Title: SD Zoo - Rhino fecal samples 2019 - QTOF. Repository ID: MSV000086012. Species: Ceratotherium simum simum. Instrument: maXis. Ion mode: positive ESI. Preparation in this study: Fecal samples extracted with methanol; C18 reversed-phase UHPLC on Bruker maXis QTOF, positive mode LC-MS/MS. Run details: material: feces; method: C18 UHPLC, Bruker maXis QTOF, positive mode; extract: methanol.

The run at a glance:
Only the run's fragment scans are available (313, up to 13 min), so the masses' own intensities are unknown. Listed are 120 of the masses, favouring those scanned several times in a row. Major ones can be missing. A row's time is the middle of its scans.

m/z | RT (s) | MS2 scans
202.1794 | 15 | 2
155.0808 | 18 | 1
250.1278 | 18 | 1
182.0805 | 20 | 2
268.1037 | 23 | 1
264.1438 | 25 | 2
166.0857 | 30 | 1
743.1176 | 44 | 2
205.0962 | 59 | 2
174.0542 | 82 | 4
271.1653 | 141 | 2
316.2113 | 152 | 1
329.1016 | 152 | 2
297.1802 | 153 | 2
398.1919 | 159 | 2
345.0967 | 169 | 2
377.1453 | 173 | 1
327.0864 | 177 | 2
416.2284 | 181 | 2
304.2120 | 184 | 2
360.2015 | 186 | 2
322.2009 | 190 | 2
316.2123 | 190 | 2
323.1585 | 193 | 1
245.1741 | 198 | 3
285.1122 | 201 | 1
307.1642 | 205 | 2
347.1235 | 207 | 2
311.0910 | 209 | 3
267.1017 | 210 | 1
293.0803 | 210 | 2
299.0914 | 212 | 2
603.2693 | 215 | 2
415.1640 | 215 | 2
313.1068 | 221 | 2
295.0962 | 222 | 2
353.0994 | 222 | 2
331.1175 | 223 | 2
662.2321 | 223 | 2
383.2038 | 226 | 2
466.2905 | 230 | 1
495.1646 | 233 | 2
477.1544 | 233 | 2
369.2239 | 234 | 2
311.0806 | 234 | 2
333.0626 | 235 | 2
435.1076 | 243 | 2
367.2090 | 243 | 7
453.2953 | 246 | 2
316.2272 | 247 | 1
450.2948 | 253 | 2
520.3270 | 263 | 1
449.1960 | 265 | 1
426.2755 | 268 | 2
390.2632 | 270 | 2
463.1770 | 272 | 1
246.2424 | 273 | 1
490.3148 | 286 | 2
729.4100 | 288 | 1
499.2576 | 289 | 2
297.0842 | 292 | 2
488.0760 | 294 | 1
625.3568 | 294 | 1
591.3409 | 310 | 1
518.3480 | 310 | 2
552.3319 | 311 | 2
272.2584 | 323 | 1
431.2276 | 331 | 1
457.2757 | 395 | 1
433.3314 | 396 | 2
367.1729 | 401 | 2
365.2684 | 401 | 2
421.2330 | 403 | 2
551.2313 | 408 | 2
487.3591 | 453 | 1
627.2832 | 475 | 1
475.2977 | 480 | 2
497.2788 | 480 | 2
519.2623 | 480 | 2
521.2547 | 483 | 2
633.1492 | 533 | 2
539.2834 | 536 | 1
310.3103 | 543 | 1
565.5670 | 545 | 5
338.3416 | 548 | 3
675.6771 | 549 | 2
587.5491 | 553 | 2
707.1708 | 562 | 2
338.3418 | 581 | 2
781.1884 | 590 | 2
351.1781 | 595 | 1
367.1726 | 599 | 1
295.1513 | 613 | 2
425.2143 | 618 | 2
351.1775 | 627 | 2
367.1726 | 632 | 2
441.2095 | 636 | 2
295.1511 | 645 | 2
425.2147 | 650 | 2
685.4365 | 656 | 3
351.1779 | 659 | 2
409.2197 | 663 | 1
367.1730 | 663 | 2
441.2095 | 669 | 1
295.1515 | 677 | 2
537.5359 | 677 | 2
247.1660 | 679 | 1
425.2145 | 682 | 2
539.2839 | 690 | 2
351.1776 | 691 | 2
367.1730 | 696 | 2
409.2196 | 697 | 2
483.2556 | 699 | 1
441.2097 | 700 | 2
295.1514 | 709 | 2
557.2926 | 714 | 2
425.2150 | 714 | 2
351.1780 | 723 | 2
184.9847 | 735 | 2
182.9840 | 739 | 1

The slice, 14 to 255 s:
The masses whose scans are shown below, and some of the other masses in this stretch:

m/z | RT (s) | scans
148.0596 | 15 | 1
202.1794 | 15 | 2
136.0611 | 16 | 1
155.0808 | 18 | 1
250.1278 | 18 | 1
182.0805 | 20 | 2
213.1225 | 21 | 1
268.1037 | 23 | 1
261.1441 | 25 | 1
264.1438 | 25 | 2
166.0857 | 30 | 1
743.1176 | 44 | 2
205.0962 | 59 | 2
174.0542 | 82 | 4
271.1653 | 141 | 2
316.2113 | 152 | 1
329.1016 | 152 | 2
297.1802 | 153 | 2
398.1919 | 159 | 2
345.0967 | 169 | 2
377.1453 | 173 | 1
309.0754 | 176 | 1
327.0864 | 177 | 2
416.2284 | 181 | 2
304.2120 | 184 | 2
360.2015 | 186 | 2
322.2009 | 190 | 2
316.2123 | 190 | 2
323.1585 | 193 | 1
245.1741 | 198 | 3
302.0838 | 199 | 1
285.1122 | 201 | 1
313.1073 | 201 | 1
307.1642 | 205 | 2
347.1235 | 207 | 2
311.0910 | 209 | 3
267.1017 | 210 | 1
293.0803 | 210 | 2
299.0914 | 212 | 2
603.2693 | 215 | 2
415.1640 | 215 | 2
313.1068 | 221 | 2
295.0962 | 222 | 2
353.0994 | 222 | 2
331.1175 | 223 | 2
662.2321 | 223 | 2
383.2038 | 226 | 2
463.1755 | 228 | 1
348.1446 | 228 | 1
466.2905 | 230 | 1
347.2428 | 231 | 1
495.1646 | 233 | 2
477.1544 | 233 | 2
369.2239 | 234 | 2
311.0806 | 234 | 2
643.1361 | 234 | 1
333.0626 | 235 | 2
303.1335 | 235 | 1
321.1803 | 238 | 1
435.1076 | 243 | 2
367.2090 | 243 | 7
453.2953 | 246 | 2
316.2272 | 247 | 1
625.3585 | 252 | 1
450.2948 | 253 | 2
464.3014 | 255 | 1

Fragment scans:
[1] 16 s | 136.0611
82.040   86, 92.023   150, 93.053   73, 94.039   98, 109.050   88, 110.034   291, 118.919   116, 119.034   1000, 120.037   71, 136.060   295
Ion formula probably C4H10NO4+.
Peak assignments: 136.060 precursor; 119.034 C4H7O4+ (NH3 lost); 109.050 C3H9O4+ (HCN lost); 93.053 C3H9O3+ (HNCO lost)

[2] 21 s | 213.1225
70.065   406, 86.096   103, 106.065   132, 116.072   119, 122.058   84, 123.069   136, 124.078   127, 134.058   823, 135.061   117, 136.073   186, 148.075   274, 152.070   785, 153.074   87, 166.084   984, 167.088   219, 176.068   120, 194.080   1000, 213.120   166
Ion formula probably C10H17N2O3+.
Peak assignments: 213.120 precursor; 166.084 C9H12NO2+ (CH5NO lost); 152.070 C8H10NO2+ (C2H7NO lost); 148.075 C9H10NO+; 136.073 C8H10NO+ (C2H7NO2 lost); 134.058 C8H8NO+; 122.058 C7H8NO+ (C3H9NO2 lost); 106.065 C7H8N+; 86.096 C5H12N+; 70.065 C4H8N+

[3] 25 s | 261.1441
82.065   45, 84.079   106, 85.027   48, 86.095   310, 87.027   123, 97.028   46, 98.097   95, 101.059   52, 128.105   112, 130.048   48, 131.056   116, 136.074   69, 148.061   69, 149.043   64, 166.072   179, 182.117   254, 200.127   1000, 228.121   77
Ion formula probably C11H21N2O5+.
Peak assignments: 200.127 C10H18NO3+ (CH3NO2 lost); 182.117 C10H16NO2+ (CH5NO3 lost); 149.043 C5H9O5+; 148.061 C5H10NO4+; 136.074 C8H10NO+; 130.048 C5H8NO3+; 128.105 C7H14NO+; 101.059 C5H9O2+; 98.097 C6H12N+; 97.028 C5H5O2+; 86.095 C5H12N+; 85.027 C4H5O2+; 84.079 C5H10N+; 82.065 C5H8N+

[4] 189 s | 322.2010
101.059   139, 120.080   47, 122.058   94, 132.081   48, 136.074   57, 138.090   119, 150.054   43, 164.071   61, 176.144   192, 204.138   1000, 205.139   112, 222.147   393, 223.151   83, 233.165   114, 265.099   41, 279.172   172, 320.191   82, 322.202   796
Ion formula probably C18H28NO4+.
Peak assignments: 322.202 precursor; 222.147 C13H20NO2+; 204.138 C13H18NO+; 150.054 C8H8NO2+; 138.090 C8H12NO+; 136.074 C8H10NO+; 132.081 C9H10N+; 122.058 C7H8NO+; 120.080 C8H10N+; 101.059 C5H9O2+
Structure candidates for C18H27NO4 [M+H]+, most likely first: CCCCCCC1=CC(=NOC(=O)CCCOC)C(C)=CC1=O, p=12%; none of these, p=88%

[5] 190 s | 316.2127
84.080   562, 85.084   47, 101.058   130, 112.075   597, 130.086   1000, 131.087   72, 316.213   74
Ion C16H30NO5+, likely [M+H]+ of C16H29NO5; structure open.
Peak assignments: 316.213 precursor; 130.086 C6H12NO2+; 112.075 C6H10NO+; 101.058 C5H9O2+; 84.080 C5H10N+

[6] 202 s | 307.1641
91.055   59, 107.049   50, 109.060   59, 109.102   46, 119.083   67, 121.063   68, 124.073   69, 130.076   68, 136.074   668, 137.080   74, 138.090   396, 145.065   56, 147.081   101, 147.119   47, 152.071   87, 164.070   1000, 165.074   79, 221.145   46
Ion formula probably C16H23N2O4+. A better scan would help confirm this.
Peak assignments: 164.070 C9H10NO2+; 152.071 C8H10NO2+; 145.065 C10H9O+; 138.090 C8H12NO+; 136.074 C8H10NO+; 124.073 C7H10NO+; 121.063 C8H9O+; 119.083 C9H11+; 109.102 C8H13+; 109.060 C2H9N2O3+; 107.049 C7H7O+; 91.055 C7H7+

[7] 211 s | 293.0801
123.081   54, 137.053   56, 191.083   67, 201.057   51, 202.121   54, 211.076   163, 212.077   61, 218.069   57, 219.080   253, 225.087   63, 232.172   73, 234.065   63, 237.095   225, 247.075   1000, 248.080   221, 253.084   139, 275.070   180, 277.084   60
Ion C18H13O4+, likely [M+H]+ of C18H12O4; structure open.
Peak assignments: 275.070 C18H11O3+ (H2O lost); 247.075 C17H11O2+ (CH2O2 lost); 219.080 C16H11O+ (C2H2O3 lost); 191.083 C15H11+

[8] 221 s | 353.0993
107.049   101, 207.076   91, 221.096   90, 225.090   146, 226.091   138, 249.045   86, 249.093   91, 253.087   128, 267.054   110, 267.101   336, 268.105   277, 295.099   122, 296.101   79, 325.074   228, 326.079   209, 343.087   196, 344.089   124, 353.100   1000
Ion formula probably C18H18NaO6+. A better scan would help confirm this.

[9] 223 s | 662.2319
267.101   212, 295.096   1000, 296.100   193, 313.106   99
Candidate ion formulas, none certain: C28H40NO17+, score 0.11.

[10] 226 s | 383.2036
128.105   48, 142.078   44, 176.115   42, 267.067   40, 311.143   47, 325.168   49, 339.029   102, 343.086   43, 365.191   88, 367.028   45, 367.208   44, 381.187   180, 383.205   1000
Ion formula probably C24H31O2S+. A better scan would help confirm this.

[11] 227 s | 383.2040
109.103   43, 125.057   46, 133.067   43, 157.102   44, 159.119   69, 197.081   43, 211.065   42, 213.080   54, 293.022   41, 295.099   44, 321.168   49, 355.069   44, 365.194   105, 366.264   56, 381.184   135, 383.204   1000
Ion formula probably C24H31O2S+. A better scan would help confirm this.

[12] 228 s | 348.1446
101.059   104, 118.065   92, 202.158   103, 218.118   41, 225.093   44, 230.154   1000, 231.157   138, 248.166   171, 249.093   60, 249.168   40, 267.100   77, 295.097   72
Ion formula probably C18H22NO6+. A better scan would help confirm this.
Peak assignments: 267.100 C17H15O3+; 230.154 C15H20NO+; 218.118 C13H16NO2+; 202.158 C14H20N+; 101.059 C5H9O2+

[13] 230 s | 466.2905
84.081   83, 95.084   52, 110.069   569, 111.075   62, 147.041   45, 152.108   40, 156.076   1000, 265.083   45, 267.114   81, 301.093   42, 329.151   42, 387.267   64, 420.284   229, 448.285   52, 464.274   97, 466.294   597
Mass differences fit CH2O2 to 420.284. Low-mass fragments fit 84.081 C5H10N+.

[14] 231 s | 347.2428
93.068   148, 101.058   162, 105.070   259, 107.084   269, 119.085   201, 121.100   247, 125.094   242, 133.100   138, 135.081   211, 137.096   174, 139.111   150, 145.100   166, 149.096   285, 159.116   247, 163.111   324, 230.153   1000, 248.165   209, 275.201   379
Ion C18H35O6+, likely [M+H]+ of C18H34O6; structure open. A better scan would help confirm this.
Peak assignments: 275.201 C18H27O2+; 163.111 C11H15O+; 159.116 C12H15+; 149.096 C10H13O+; 145.100 C11H13+; 139.111 C9H15O+; 137.096 C9H13O+; 133.100 C10H13+; 125.094 C8H13O+; 121.100 C9H13+; 119.085 C9H11+; 107.084 C8H11+; 105.070 C8H9+; 101.058 C5H9O2+; 93.068 C7H9+

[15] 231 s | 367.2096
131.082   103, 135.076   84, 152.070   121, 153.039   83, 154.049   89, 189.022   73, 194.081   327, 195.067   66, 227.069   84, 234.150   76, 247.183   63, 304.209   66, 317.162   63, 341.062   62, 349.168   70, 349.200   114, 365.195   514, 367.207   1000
Ion formula probably C18H32NaO6+. A better scan would help confirm this.

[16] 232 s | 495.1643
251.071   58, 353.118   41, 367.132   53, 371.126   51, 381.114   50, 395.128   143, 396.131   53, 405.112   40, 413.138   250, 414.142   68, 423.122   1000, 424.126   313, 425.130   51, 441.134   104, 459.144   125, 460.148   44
Ion formula probably C27H27O9+.
Peak assignments: 459.144 C27H23O7+ (2 H2O lost); 441.134 C27H21O6+ (3 H2O lost); 423.122 C27H19O5+; 413.138 C26H21O5+; 381.114 C18H21O9+; 371.126 C24H19O4+; 251.071 C16H11O3+

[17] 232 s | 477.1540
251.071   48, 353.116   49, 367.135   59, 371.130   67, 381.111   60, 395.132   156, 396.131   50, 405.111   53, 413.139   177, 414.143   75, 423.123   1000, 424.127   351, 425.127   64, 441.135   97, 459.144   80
Ion formula probably C27H25O8+. A better scan would help confirm this.

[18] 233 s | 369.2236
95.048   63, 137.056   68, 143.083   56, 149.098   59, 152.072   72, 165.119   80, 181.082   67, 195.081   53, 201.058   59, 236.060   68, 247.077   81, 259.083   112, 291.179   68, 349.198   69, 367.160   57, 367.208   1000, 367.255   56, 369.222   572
Appears at about the same time as scan 14, and the two masses fit one molecule, C18H34O6, as [M+H]+ there and [M+Na]+ here. That would make the ion C18H34NaO6+.

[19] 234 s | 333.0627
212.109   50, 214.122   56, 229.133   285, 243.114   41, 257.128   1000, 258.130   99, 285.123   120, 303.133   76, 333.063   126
Ion formula C12H14N4NaO4S+; adduct and structure open. This ion alone may not settle the call. Much of the strong signal is not assigned to this ion.

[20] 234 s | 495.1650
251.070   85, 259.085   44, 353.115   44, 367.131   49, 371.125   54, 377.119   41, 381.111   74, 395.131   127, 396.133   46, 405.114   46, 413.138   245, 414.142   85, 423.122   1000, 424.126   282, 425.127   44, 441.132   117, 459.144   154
Ion formula probably C27H27O9+.
Peak assignments: 459.144 C27H23O7+ (2 H2O lost); 441.132 C27H21O6+ (3 H2O lost); 423.122 C27H19O5+; 413.138 C26H21O5+; 405.114 C20H21O9+ (C7H6 lost); 395.131 C19H23O9+; 377.119 C19H21O8+; 371.125 C24H19O4+; 367.131 C25H19O3+; 353.115 C24H17O3+; 251.070 C16H11O3+

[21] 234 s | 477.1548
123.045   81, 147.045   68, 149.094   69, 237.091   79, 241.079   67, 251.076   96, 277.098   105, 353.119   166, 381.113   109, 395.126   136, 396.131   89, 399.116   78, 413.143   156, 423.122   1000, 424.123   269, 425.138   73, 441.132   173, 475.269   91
Ion formula probably C27H25O8+.
Peak assignments: 441.132 C27H21O6+ (2 H2O lost); 423.122 C27H19O5+ (3 H2O lost); 399.116 C25H19O5+ (C2H6O3 lost); 395.126 C26H19O4+; 381.113 C25H17O4+; 277.098 C22H13+; 251.076 C9H15O8+; 237.091 C16H13O2+; 149.094 C10H13O+

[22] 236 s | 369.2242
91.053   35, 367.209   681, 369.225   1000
Appears at about the same time as scan 14, and the two masses fit one molecule, C18H34O6, as [M+H]+ there and [M+Na]+ here. So this ion is probably C18H34NaO6+.

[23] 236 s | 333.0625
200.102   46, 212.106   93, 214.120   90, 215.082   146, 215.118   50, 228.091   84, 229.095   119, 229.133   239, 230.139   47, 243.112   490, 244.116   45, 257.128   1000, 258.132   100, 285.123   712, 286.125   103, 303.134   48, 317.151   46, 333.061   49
Ion formula C12H14N4NaO4S+; adduct and structure open. This ion alone may not settle the call. Much of the strong signal is not assigned to this ion.

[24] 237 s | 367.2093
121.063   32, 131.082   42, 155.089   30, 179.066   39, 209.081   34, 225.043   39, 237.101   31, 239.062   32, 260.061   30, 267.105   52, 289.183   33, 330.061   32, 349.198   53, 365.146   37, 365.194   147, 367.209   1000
Ion formula probably C18H32NaO6+. A better scan would help confirm this.

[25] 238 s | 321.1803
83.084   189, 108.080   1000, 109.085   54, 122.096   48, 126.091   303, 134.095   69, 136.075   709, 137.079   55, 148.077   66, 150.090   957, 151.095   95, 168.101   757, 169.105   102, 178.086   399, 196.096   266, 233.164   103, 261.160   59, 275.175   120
Ion C17H25N2O4+, likely [M+H]+ of C17H24N2O4; structure open.
Peak assignments: 275.175 C16H23N2O2+ (CH2O2 lost); 233.164 C14H21N2O+ (C3H4O3 lost); 196.096 C10H14NO3+; 178.086 C10H12NO2+; 168.101 C9H14NO2+; 150.090 C9H12NO+; 136.075 C8H10NO+; 134.095 C9H12N+; 126.091 C7H12NO+; 122.096 C8H12N+; 108.080 C7H10N+; 83.084 C6H11+

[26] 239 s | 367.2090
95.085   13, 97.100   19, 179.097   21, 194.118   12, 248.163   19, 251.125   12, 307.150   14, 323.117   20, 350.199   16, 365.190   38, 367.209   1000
Ion formula probably C18H32NaO6+. A better scan would help confirm this.

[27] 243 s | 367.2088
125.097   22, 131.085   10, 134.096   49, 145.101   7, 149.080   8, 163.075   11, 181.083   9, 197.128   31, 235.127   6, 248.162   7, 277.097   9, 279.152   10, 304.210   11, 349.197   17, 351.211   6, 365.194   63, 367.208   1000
Ion formula probably C18H32NaO6+. A better scan would help confirm this.

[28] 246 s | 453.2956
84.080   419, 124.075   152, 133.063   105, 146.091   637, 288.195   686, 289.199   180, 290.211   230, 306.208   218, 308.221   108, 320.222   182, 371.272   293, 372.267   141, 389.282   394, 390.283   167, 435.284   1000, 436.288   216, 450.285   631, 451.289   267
Mass differences fit H2O to 435.284. Low-mass fragments fit 84.080 C5H10N+. Possible markers: 84.080 (lysine or pipecolate immonium).

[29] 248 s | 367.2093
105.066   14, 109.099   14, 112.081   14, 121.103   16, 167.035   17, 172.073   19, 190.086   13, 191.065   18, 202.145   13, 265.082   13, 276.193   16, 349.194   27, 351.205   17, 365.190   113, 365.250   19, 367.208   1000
Ion formula probably C18H32NaO6+. A better scan would help confirm this.

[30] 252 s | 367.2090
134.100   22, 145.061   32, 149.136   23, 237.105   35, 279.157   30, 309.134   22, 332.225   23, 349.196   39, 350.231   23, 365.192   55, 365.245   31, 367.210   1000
Ion formula probably C18H32NaO6+. A better scan would help confirm this.

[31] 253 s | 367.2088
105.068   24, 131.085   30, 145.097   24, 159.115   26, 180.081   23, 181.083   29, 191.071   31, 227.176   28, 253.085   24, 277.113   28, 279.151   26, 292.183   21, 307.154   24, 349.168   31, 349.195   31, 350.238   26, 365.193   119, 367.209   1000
Ion formula probably C18H32NaO6+. A better scan would help confirm this.

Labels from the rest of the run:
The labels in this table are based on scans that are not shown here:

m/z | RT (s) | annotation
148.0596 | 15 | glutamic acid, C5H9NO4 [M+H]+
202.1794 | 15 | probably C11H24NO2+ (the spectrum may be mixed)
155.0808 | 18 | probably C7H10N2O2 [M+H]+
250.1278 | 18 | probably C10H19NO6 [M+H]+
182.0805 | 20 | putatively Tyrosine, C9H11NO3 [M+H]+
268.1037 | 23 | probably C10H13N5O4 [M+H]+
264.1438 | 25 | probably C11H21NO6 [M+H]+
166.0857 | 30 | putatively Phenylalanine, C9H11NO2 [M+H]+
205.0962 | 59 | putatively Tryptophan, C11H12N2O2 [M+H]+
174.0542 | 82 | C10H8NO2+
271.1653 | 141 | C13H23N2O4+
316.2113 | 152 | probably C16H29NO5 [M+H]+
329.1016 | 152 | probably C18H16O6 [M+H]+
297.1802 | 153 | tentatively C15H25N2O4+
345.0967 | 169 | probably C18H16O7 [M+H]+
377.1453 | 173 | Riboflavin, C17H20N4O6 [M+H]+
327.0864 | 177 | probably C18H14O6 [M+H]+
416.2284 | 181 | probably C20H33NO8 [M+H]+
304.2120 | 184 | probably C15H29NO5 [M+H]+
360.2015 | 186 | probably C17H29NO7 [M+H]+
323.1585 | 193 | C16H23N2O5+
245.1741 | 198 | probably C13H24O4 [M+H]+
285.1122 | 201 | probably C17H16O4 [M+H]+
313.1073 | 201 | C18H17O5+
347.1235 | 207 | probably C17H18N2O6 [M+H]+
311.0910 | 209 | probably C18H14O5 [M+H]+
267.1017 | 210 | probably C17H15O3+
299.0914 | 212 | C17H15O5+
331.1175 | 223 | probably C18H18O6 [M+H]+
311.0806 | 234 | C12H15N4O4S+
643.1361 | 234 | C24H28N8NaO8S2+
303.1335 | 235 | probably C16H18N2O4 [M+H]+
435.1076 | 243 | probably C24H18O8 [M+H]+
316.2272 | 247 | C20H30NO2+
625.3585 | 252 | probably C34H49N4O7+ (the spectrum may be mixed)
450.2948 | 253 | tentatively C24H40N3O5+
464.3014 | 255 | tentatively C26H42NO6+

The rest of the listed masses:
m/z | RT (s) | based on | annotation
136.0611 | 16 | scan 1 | tentatively C4H10NO4+
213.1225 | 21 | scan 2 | tentatively C10H17N2O3+
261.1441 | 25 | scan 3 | tentatively C11H21N2O5+
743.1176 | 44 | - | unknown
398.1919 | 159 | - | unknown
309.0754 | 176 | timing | probably [M+H-H2O]+ of the molecule that gives 327.0864 (C18H14O6)
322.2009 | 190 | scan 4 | tentatively C18H28NO4+
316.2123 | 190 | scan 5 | probably C16H29NO5 [M+H]+
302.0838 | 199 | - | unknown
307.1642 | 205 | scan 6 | tentatively C16H23N2O4+
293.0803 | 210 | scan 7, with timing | probably [M+H-H2O]+ of the molecule that gives 311.0910 (C18H14O5)
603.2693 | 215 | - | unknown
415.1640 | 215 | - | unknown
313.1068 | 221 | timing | probably [M+H-H2O]+ of the molecule that gives 331.1175 (C18H18O6)
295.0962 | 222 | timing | probably [M+H-2H2O]+ of the molecule that gives 331.1175 (C18H18O6)
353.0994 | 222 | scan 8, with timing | probably [M+Na]+ of the molecule that gives 331.1175 (C18H18O6)
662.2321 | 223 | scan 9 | unknown
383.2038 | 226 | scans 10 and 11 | tentatively C24H31O2S+
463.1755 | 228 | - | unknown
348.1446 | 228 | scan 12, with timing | probably [M+NH4]+ of the molecule that gives 331.1175 (C18H18O6)
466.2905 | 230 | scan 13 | unknown
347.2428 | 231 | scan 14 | probably C18H34O6 [M+H]+
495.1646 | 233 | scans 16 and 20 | tentatively C27H27O9+
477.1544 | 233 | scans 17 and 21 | tentatively C27H25O8+
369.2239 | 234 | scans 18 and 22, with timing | probably [M+Na]+ of the molecule that gives 347.2428 (C18H34O6)
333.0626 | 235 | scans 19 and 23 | probably C12H14N4NaO4S+ (the spectrum may be mixed)
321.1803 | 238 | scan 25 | probably C17H24N2O4 [M+H]+
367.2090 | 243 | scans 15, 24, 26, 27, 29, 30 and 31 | tentatively C18H32NaO6+
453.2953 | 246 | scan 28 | unknown

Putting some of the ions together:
- At 177 s, 2 masses probably come from one molecule, C18H14O6: 327.0864 [M+H]+ and 309.0754 [M+H-H2O]+.
- At 209 s, 2 masses probably come from one molecule, C18H14O5: 311.0910 [M+H]+ and 293.0803 [M+H-H2O]+.
- At 223 s, 5 masses probably come from one molecule, C18H18O6: 331.1175 [M+H]+, 353.0994 [M+Na]+, 348.1446 [M+NH4]+, 313.1068 [M+H-H2O]+ and 295.0962 [M+H-2H2O]+.
- At 231 s, 2 masses probably come from one molecule, C18H34O6: 347.2428 [M+H]+ and 369.2239 [M+Na]+.